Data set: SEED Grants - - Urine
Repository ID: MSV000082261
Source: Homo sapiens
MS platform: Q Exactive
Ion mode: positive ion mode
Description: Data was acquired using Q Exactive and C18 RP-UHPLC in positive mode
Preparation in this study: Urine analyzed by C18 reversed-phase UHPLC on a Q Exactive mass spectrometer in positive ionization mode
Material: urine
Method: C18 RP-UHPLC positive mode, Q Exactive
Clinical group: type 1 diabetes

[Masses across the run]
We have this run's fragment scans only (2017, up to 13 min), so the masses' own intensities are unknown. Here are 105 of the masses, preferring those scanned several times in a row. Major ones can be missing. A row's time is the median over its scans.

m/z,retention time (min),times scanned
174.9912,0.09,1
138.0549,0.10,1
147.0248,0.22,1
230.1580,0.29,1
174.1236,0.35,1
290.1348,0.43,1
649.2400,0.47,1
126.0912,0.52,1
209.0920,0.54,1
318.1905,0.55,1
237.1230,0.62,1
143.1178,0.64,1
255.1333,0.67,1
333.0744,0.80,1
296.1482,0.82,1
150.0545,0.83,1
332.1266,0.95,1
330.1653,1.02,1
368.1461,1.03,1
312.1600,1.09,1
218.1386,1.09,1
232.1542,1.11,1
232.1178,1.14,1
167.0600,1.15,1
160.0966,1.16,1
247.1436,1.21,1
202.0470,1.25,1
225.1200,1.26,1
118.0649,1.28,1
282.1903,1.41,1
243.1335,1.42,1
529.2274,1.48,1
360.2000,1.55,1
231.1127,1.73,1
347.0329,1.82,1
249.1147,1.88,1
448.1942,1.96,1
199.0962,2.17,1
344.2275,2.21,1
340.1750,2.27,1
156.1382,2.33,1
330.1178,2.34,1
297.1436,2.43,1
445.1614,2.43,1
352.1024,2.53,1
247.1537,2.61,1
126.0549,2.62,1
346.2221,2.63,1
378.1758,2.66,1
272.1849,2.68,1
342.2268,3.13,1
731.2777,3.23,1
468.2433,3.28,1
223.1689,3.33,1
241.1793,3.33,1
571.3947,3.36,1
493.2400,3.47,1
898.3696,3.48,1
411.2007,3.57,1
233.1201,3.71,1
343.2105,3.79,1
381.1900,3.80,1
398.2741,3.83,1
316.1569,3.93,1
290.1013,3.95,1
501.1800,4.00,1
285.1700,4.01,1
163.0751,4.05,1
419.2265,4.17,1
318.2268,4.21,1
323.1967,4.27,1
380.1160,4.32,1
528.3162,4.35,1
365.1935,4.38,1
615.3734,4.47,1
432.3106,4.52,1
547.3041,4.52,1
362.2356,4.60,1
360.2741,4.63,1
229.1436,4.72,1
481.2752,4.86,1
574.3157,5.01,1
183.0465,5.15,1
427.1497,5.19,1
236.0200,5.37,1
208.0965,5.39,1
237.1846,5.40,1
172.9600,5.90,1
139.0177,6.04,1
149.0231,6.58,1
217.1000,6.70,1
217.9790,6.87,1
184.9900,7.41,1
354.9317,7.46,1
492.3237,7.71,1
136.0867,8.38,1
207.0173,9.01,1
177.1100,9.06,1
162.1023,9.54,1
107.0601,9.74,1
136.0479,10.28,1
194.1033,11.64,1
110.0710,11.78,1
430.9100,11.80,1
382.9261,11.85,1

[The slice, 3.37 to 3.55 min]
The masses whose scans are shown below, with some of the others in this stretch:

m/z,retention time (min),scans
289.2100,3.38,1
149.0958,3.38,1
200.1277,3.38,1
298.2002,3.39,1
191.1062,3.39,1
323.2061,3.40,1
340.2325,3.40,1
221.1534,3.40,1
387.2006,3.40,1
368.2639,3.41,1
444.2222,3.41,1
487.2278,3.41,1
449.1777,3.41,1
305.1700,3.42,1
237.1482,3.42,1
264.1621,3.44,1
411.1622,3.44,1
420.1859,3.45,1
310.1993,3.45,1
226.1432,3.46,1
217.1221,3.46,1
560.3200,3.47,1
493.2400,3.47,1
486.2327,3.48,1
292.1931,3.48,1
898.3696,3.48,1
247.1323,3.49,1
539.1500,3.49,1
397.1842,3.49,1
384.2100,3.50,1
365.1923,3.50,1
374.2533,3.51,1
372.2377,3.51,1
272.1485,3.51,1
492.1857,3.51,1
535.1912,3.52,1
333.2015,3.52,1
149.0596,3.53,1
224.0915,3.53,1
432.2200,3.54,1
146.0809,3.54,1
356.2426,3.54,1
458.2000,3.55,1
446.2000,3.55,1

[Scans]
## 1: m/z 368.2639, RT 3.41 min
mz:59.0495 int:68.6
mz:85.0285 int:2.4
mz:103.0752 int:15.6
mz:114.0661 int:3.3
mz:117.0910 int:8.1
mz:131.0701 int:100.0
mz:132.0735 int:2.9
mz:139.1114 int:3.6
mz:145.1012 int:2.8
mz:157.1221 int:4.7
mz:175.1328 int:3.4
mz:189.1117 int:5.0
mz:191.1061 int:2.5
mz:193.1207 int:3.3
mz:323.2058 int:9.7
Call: Candidate ion formulas, none certain: C17H38NO7+ 0.60. The first would be C17H34O7 as [M+NH4]+. Assuming C17H38NO7+: assigned product ions: 323.2058 C15H31O7+, 189.1117 C9H17O4+, 157.1221 C9H17O2+, 131.0701 C6H11O3+, 117.0910 C6H13O2+, 103.0752 C5H11O2+, 59.0495 C3H7O+. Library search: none.

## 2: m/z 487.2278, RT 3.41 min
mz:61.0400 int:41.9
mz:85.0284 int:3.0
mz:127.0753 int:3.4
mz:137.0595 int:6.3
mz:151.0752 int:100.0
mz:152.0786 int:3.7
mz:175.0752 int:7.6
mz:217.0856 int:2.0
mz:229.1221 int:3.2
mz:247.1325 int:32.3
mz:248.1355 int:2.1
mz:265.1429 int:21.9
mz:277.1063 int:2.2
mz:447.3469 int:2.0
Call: Candidate ion formulas, none certain: C22H35N2O10+ 0.32. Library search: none.

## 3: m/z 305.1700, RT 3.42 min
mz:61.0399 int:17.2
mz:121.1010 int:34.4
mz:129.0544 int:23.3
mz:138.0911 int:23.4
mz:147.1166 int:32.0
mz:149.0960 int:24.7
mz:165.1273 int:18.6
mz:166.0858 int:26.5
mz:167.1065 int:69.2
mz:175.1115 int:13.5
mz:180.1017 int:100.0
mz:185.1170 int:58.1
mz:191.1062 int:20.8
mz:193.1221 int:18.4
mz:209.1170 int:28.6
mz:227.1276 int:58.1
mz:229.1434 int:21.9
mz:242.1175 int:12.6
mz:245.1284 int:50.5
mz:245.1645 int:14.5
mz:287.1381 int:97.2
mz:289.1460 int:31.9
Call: Low-mass fragments fit 165.1273 C11H17O+, 149.0960 C10H13O+, 147.1166 C11H15+, 121.1010 C9H13+. Formula: undetermined. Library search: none.

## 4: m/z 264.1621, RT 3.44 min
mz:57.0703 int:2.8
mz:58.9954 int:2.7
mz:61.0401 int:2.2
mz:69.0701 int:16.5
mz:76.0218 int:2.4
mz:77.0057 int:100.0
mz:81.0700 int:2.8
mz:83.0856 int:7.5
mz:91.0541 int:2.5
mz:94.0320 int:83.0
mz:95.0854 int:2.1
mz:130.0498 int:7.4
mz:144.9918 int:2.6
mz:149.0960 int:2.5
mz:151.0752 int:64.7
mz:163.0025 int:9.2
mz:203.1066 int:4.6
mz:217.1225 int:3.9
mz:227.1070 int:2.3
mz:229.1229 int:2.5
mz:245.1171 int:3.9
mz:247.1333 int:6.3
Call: Low-mass fragments fit 83.0856 C6H11+, 69.0701 C5H9+. Candidate ion formulas, none certain: C12H26NO3S+ 0.49. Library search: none.

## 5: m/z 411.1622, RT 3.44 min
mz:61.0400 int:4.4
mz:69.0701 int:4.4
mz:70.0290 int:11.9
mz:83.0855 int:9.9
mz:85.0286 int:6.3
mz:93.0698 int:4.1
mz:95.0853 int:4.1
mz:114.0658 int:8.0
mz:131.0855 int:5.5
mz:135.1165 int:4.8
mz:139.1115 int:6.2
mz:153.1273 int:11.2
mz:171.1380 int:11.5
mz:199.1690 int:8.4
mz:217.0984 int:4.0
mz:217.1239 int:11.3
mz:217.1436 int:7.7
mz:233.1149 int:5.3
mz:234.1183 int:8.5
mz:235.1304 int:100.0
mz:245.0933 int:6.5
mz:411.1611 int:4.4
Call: Tentative composition C18H28NaO9+.
Annotated peaks:
  69.0701 C5H9+
  83.0855 C6H11+
  85.0286 C4H5O2+
  93.0698 C7H9+
  95.0853 C7H11+
  131.0855 C10H11+
  135.1165 C10H15+
  139.1115 C9H15O+
  153.1273 C10H17O+
  171.1380 C10H19O2+
  199.1690 C12H23O2+
  217.1436 C11H21O4+ (C7H7NaO5 lost)
  233.1149 C12H18NaO3+ (C6H10O6 lost)
  235.1304 C12H20NaO3+ (C6H8O6 lost)
  411.1611 C18H28NaO9+ (precursor)

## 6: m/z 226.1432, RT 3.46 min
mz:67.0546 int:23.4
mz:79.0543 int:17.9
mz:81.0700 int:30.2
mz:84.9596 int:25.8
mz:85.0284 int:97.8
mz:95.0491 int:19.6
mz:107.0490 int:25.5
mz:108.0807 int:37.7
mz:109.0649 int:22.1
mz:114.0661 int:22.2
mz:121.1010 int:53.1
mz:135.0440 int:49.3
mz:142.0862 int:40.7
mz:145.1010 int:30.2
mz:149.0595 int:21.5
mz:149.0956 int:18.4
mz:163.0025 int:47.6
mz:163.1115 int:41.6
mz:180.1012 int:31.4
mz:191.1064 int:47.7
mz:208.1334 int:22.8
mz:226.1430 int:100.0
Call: The ion is C12H20NO3+.
Annotated peaks:
  67.0546 C5H7+ (C7H13NO3 lost)
  79.0543 C6H7+ (C6H13NO3 lost)
  81.0700 C6H9+ (C6H11NO3 lost)
  85.0284 C4H5O2+ (C8H15NO lost)
  95.0491 C6H7O+ (C6H13NO2 lost)
  107.0490 C7H7O+ (C5H13NO2 lost)
  109.0649 C7H9O+ (C5H11NO2 lost)
  121.1010 C9H13+ (C3H7NO3 lost)
  145.1010 C11H13+
  149.0595 C9H9O2+
  149.0956 C10H13O+ (C2H7NO2 lost)
  163.1115 C11H15O+ (CH5NO2 lost)
  180.1012 C10H14NO2+ (C2H6O lost)
  191.1064 C12H15O2+ (H2O + NH3 lost)
  208.1334 C12H18NO2+ (H2O lost)
  226.1430 C12H20NO3+ (precursor)

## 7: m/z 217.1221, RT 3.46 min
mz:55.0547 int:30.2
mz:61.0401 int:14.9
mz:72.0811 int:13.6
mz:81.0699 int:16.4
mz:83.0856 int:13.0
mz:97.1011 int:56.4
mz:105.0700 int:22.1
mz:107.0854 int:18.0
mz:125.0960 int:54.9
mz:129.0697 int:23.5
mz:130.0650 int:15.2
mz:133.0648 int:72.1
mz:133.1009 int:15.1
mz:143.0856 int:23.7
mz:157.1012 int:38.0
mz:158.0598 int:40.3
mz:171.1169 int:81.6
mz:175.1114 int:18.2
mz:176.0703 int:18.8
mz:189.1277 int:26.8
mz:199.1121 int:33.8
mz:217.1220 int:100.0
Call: The ion is C14H17O2+.
Annotated peaks:
  55.0547 C4H7+ (C10H10O2 lost)
  81.0699 C6H9+ (C8H8O2 lost)
  83.0856 C6H11+ (C8H6O2 lost)
  97.1011 C7H13+ (C7H4O2 lost)
  105.0700 C8H9+ (C6H8O2 lost)
  107.0854 C8H11+ (C6H6O2 lost)
  125.0960 C8H13O+ (C6H4O lost)
  129.0697 C10H9+ (C4H8O2 lost)
  133.0648 C9H9O+ (C5H8O lost)
  133.1009 C10H13+ (C4H4O2 lost)
  143.0856 C11H11+ (C3H6O2 lost)
  157.1012 C12H13+ (C2H4O2 lost)
  171.1169 C13H15+ (CH2O2 lost)
  175.1114 C12H15O+ (C2H2O lost)
  189.1277 C13H17O+ (CO lost)
  199.1121 C14H15O+ (H2O lost)
  217.1220 C14H17O2+ (precursor)

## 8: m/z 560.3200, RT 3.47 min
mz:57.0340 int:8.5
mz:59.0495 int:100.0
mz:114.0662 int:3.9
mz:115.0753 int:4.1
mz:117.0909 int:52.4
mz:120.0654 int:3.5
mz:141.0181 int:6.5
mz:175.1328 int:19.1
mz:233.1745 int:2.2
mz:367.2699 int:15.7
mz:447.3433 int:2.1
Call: Candidate ion formulas, none certain: C31H46NO8+ 0.71. Assuming C31H46NO8+: assigned ions: 367.2699 C18H39O7+, 175.1328 C9H19O3+, 141.0181 C6H5O4+, 117.0909 C6H13O2+, 115.0753 C6H11O2+, 59.0495 C3H7O+, 57.0340 C3H5O+. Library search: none.

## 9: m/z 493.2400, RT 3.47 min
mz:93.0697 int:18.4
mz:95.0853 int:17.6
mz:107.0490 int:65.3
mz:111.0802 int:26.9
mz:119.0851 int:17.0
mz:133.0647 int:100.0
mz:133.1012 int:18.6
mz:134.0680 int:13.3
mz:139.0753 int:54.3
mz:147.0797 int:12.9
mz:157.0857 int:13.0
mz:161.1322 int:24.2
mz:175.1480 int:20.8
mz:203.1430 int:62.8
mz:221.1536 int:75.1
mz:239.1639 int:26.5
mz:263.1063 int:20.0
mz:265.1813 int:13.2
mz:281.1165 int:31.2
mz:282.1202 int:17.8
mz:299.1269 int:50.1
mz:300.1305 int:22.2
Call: Low-mass fragments fit 161.1322 C12H17+, 133.1012 C10H13+, 119.0851 C9H11+, 107.0490 C7H7O+, 95.0853 C7H11+, 93.0697 C7H9+. Formula: undetermined. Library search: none.

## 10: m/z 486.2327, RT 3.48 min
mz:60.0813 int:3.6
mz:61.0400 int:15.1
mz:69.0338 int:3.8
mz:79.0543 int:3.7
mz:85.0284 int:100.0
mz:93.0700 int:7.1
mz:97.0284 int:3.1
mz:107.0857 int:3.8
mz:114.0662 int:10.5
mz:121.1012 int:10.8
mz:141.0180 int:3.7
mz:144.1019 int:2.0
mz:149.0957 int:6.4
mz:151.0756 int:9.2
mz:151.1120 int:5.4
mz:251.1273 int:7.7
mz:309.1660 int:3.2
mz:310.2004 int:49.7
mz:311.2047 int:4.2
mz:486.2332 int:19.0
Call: Likely formula C23H35NO10 ([M+H]+, ion C23H36NO10+). Likely class: Fatty Acyls.
Annotated peaks:
  85.0284 C4H5O2+
  93.0700 C7H9+
  121.1012 C9H13+
  149.0957 C10H13O+
  151.0756 C9H11O2+
  151.1120 C10H15O+
  251.1273 C14H19O4+
  310.2004 C17H28NO4+ (C6H8O6 lost)
  486.2332 C23H36NO10+ (precursor)

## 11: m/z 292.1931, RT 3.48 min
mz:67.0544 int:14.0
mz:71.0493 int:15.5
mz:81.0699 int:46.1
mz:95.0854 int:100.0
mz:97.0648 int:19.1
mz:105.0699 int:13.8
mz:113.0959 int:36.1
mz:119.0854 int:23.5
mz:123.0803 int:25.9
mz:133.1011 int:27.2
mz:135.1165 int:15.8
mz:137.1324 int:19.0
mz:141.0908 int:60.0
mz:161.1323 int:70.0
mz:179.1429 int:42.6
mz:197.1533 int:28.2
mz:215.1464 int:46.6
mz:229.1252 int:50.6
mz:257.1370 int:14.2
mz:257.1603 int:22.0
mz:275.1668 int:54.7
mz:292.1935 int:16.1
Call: Likely formula C14H26O3S ([M+NH4]+, ion C14H30NO3S+). A better scan would help confirm this.
Annotated peaks:
  67.0544 C5H7+
  71.0493 C4H7O+
  81.0699 C6H9+
  95.0854 C7H11+
  97.0648 C6H9O+
  105.0699 C8H9+
  113.0959 C7H13O+ (C7H17NO2S lost)
  119.0854 C9H11+
  123.0803 C8H11O+
  133.1011 C10H13+
  135.1165 C10H15+
  137.1324 C10H17+
  141.0908 C8H13O2+
  161.1323 C12H17+
  179.1429 C12H19O+
  197.1533 C12H21O2+
  215.1464 C12H23OS+ (C2H7NO2 lost)
  229.1252 C12H21O2S+
  275.1668 C14H27O3S+ (NH3 lost)
  292.1935 C14H30NO3S+ (precursor)

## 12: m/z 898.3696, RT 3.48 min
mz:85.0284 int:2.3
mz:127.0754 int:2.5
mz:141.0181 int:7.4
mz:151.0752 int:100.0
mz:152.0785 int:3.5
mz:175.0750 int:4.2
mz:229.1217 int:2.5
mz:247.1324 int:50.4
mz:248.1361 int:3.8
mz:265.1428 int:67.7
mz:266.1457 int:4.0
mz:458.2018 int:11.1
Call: Likely formula C21H28O10 ([2M+NH4]+, ion C42H60NO20+). This ion alone may not settle the call.
Annotated peaks:
  141.0181 C6H5O4+
  151.0752 C9H11O2+
  175.0750 C11H11O2+
  247.1324 C15H19O3+
  265.1428 C15H21O4+
  458.2018 C21H32NO10+

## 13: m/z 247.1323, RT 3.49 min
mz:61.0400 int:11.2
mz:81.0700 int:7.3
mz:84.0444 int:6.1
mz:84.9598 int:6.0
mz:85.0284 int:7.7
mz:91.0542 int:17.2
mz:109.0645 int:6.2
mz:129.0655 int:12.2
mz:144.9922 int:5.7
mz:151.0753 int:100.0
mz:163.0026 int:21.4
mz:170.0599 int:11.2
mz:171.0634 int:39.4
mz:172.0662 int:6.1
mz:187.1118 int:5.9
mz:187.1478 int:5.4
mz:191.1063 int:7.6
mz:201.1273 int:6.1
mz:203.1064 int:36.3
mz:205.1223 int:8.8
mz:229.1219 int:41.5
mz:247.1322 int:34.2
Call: The ion is C15H19O3+. Likely class: Benzopyrans.
Annotated peaks:
  81.0700 C6H9+ (C9H10O3 lost)
  85.0284 C4H5O2+ (C11H14O lost)
  91.0542 C7H7+ (C8H12O3 lost)
  109.0645 C7H9O+ (C8H10O2 lost)
  151.0753 C9H11O2+ (C6H8O lost)
  187.1118 C13H15O+ (C2H4O2 lost)
  191.1063 C12H15O2+ (C3H4O lost)
  201.1273 C14H17O+ (CH2O2 lost)
  203.1064 C13H15O2+ (C2H4O lost)
  205.1223 C13H17O2+ (C2H2O lost)
  229.1219 C15H17O2+ (H2O lost)
  247.1322 C15H19O3+ (precursor)

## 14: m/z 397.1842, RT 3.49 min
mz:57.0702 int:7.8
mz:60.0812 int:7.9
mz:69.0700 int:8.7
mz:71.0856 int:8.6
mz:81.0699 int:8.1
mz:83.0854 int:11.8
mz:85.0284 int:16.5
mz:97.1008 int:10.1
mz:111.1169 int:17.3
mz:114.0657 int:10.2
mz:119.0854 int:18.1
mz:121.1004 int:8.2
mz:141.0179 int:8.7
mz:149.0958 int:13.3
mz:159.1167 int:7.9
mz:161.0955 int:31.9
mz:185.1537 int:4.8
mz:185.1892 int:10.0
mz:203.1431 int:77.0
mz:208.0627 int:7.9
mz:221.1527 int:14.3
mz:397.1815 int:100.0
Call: Precursor loses C6H8O6 to 221.1527. Low-mass fragments fit 159.1167 C12H15+, 121.1004 C9H13+, 119.0854 C9H11+, 114.0657 C4H8N3O+, 111.1169 C8H15+, 97.1008 C7H13+, 85.0284 C4H5O2+, 83.0854 C6H11+, 81.0699 C6H9+, 71.0856 C5H11+, 69.0700 C5H9+, 60.0812 C3H10N+, 57.0702 C4H9+. Formula: undetermined. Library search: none.

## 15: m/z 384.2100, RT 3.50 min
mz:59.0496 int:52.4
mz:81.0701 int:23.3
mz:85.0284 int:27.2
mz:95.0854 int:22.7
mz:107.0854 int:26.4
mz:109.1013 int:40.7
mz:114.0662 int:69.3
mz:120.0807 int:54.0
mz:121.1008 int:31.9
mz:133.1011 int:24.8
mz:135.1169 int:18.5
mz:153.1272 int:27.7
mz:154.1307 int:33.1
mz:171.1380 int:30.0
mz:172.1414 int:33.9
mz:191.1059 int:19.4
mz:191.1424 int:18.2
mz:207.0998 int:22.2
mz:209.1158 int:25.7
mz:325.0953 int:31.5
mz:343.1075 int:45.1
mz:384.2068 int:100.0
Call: Low-mass fragments fit 171.1380 C10H19O2+, 153.1272 C10H17O+, 135.1169 C10H15+, 133.1011 C10H13+, 121.1008 C9H13+, 120.0807 C8H10N+, 109.1013 C8H13+, 107.0854 C8H11+, 95.0854 C7H11+, 85.0284 C4H5O2+, 81.0701 C6H9+, 59.0496 C3H7O+. Formula: undetermined. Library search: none.

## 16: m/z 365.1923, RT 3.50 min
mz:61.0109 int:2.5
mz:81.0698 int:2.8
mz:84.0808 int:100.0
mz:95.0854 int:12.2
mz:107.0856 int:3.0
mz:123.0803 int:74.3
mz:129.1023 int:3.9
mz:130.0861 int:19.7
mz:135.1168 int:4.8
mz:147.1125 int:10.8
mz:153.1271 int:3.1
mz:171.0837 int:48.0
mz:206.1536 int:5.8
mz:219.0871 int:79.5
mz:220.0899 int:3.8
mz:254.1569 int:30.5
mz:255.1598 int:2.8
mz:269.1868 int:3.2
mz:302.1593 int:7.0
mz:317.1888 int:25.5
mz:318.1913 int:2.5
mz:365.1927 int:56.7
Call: Likely formula C16H32N2O3S2 ([M+H]+, ion C16H33N2O3S2+).
Annotated peaks:
  84.0808 C5H10N+
  95.0854 C7H11+
  123.0803 C8H11O+
  130.0861 C6H12NO2+
  135.1168 C10H15+
  147.1125 C6H15N2O2+
  171.0837 C9H15OS+ (C7H18N2O2S lost)
  206.1536 C13H20NO+
  219.0871 C10H19OS2+ (C6H14N2O2 lost)
  254.1569 C14H24NOS+
  302.1593 C15H28NOS2+ (CH5NO2 lost)
  317.1888 C15H29N2O3S+ (CH4S lost)
  365.1927 C16H33N2O3S2+ (precursor)
Candidates for C16H32N2O3S2 [M+H]+, with the chance of each:
  CSCCC(CCCCC(=O)NCCCCC(N)C(=O)O)SC (in silico): 18%
  other: 82%

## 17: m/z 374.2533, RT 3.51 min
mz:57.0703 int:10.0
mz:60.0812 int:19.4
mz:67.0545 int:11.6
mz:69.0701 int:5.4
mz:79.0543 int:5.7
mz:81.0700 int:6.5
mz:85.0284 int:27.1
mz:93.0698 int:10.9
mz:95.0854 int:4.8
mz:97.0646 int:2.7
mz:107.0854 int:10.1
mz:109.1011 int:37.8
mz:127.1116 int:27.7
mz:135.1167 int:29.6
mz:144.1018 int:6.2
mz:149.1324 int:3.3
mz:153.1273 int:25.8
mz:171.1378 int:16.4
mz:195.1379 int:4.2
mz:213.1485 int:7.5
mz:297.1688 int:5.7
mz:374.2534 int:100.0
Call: Lipid: CAR 12:1;O2 (C19H35NO6, [M+H]+).
Annotated peaks:
  57.0703 C4H9+
  60.0812 C3H10N+
  67.0545 C5H7+
  69.0701 C5H9+
  79.0543 C6H7+
  81.0700 C6H9+
  85.0284 C4H5O2+
  93.0698 C7H9+
  95.0854 C7H11+
  97.0646 C6H9O+
  107.0854 C8H11+
  109.1011 C8H13+
  127.1116 C8H15O+
  135.1167 C10H15+
  144.1018 C7H14NO2+
  149.1324 C11H17+
  153.1273 C10H17O+
  171.1378 C10H19O2+
  195.1379 C12H19O2+ (C7H17NO4 lost)
  213.1485 C12H21O3+ (C7H15NO3 lost)
  297.1688 C16H25O5+
  374.2534 C19H36NO6+ (precursor)

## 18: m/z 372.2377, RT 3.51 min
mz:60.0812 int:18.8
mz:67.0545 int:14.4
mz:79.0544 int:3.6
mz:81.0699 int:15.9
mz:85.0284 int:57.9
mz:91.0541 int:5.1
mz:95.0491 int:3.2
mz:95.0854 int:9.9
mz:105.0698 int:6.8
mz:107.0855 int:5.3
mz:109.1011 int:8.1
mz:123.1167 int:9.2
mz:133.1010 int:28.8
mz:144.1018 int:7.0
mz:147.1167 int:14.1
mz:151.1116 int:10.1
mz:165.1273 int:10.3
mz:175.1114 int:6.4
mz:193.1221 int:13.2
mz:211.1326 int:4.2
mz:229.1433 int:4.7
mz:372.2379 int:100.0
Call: Fragments are those of a acylcarnitine. Mass fits CAR 12:2;O2, C19H33NO6, as [M+H]+. Only the carbons, unsaturation and extra oxygens of the chain are known.
Annotated peaks:
  60.0812 C3H10N+
  67.0545 C5H7+
  79.0544 C6H7+
  81.0699 C6H9+
  85.0284 C4H5O2+
  91.0541 C7H7+
  95.0491 C6H7O+
  95.0854 C7H11+
  105.0698 C8H9+
  107.0855 C8H11+
  109.1011 C8H13+
  123.1167 C9H15+
  133.1010 C10H13+
  144.1018 C7H14NO2+
  147.1167 C11H15+
  151.1116 C10H15O+
  165.1273 C11H17O+
  175.1114 C12H15O+
  193.1221 C12H17O2+ (C7H17NO4 lost)
  211.1326 C12H19O3+ (C7H15NO3 lost)
  229.1433 C12H21O4+ (C7H13NO2 lost)
  372.2379 C19H34NO6+ (precursor)

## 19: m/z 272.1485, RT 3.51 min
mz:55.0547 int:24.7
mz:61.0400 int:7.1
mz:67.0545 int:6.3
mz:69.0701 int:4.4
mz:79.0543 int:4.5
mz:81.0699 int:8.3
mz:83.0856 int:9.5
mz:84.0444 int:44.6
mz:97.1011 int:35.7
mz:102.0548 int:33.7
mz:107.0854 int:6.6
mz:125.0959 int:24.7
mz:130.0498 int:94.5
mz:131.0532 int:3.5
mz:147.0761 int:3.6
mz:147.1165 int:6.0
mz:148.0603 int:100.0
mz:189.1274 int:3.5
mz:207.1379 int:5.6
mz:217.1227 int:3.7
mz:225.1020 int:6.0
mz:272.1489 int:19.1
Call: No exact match. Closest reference: 3-hydroxylauroyl glutamic acid, CCCCCCCCCC(O)CC(=O)NC(CCC(=O)O)C(=O)O ([M+H-H2O]+ 328.2118), shifted by -56.0626 (-C4H8). Ion formula C13H22NO5+. The link is tentative.
Annotated peaks:
  55.0547 C4H7+
  67.0545 C5H7+
  69.0701 C5H9+
  79.0543 C6H7+ (C7H15NO5 lost)
  81.0699 C6H9+ (C7H13NO5 lost)
  83.0856 C6H11+ (C7H11NO5 lost)
  84.0444 C4H6NO+ (C9H16O4 lost)
  97.1011 C7H13+ (C6H9NO5 lost)
  102.0548 C4H8NO2+ (C9H14O3 lost)
  107.0854 C8H11+ (C5H11NO5 lost)
  125.0959 C8H13O+ (C5H9NO4 lost)
  130.0498 C5H8NO3+ (C8H14O2 lost)
  148.0603 C5H10NO4+ (C8H12O lost)
  272.1489 C13H22NO5+ (precursor)

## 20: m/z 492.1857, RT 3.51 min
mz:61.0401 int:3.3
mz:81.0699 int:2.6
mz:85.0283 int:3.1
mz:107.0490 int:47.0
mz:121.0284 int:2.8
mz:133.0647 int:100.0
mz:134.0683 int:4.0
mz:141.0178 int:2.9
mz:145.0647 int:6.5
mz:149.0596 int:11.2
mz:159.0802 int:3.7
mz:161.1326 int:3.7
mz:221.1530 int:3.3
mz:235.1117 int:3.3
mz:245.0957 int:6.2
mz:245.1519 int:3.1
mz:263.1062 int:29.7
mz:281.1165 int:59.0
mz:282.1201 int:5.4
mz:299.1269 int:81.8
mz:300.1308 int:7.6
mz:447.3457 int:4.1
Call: Tentatively Enterolactone 3''-glucuronide, O=C1OCC(Cc2cccc(OC3OC(C(=O)O)C(O)C(O)C3O)c2)C1Cc1cccc(O)c1 or a related isomer (C24H26O10, [M+NH4]+). Likely class: Lignan glycosides.
Annotated peaks:
  107.0490 C7H7O+
  133.0647 C9H9O+
  145.0647 C10H9O+
  149.0596 C9H9O2+
  245.0957 C18H13O+
  263.1062 C18H15O2+
  281.1165 C18H17O3+
  299.1269 C18H19O4+ (C6H11NO6 lost)
Candidates for C24H26O10 [M+NH4]+, with the chance of each:
  Enterolactone 3''-glucuronide, O=C1OCC(Cc2cccc(OC3OC(C(=O)O)C(O)C(O)C3O)c2)C1Cc1cccc(O)c1: 26%
  Enterolactone 3'-glucuronide, O=C1OCC(Cc2cccc(O)c2)C1Cc1cccc(OC2OC(C(=O)O)C(O)C(O)C2O)c1: 24%
  other: 50%

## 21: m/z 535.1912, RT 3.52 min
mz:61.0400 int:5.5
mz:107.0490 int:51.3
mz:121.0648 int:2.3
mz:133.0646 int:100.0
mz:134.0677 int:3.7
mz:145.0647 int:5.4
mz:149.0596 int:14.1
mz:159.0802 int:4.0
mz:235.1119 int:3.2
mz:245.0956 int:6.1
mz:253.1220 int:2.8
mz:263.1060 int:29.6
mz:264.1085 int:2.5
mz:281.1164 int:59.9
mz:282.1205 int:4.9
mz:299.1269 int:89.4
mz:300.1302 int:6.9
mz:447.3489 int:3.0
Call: Candidate ion formulas, none certain: C25H31N2O11+ 0.31. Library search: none.

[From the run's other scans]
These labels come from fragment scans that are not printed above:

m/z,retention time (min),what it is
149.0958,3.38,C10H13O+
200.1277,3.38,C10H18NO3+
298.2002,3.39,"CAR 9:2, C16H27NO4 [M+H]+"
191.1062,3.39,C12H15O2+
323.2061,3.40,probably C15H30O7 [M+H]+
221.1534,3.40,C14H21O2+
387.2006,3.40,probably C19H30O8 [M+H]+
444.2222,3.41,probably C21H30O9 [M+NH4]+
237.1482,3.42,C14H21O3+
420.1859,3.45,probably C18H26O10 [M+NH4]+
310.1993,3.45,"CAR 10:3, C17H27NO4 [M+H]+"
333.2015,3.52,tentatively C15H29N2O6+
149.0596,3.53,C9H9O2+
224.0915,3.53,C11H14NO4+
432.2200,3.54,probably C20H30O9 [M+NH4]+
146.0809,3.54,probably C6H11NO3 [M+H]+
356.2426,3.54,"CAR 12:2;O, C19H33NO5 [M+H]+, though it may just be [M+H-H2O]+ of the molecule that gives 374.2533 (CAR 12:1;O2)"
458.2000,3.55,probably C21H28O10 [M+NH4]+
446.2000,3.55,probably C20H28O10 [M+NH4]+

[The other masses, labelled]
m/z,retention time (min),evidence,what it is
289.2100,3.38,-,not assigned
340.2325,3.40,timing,probably [M+NH4]+ of the molecule that gives 323.2061 (C15H30O7)
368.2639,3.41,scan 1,not assigned
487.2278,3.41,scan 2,not assigned
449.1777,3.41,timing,probably [M+Na]+ of the molecule that gives 444.2222 (C21H30O9)
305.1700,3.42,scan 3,not assigned
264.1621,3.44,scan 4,not assigned
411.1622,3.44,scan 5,tentatively C18H28NaO9+
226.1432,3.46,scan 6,C12H20NO3+
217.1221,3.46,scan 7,C14H17O2+
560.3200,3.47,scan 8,not assigned
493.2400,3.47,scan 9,not assigned
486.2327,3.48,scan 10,probably C23H35NO10 [M+H]+
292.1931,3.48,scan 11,probably C14H26O3S [M+NH4]+
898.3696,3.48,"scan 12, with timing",probably [2M+NH4]+ of the molecule that gives 458.2000 (C21H28O10)
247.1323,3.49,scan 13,C15H19O3+
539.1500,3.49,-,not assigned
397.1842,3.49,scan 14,not assigned
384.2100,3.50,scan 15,not assigned
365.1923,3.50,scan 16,probably C16H32N2O3S2 [M+H]+
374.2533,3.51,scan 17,"CAR 12:1;O2, C19H35NO6 [M+H]+"
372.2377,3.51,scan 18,"CAR 12:2;O2, C19H33NO6 [M+H]+"
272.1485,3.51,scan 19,C13H22NO5+
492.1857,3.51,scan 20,"tentatively Enterolactone 3''-glucuronide or an isomer, C24H26O10 [M+NH4]+"
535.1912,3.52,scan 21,not assigned

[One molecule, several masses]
- At 3.40 min, 2 masses probably come from one molecule, C15H30O7: 323.2061 [M+H]+ and 340.2325 [M+NH4]+.
- At 3.41 min, 2 masses probably come from one molecule, C21H30O9: 444.2222 [M+NH4]+ and 449.1777 [M+Na]+.
- At 3.55 min, 2 masses probably come from one molecule, C21H28O10: 458.2000 [M+NH4]+ and 898.3696 [2M+NH4]+.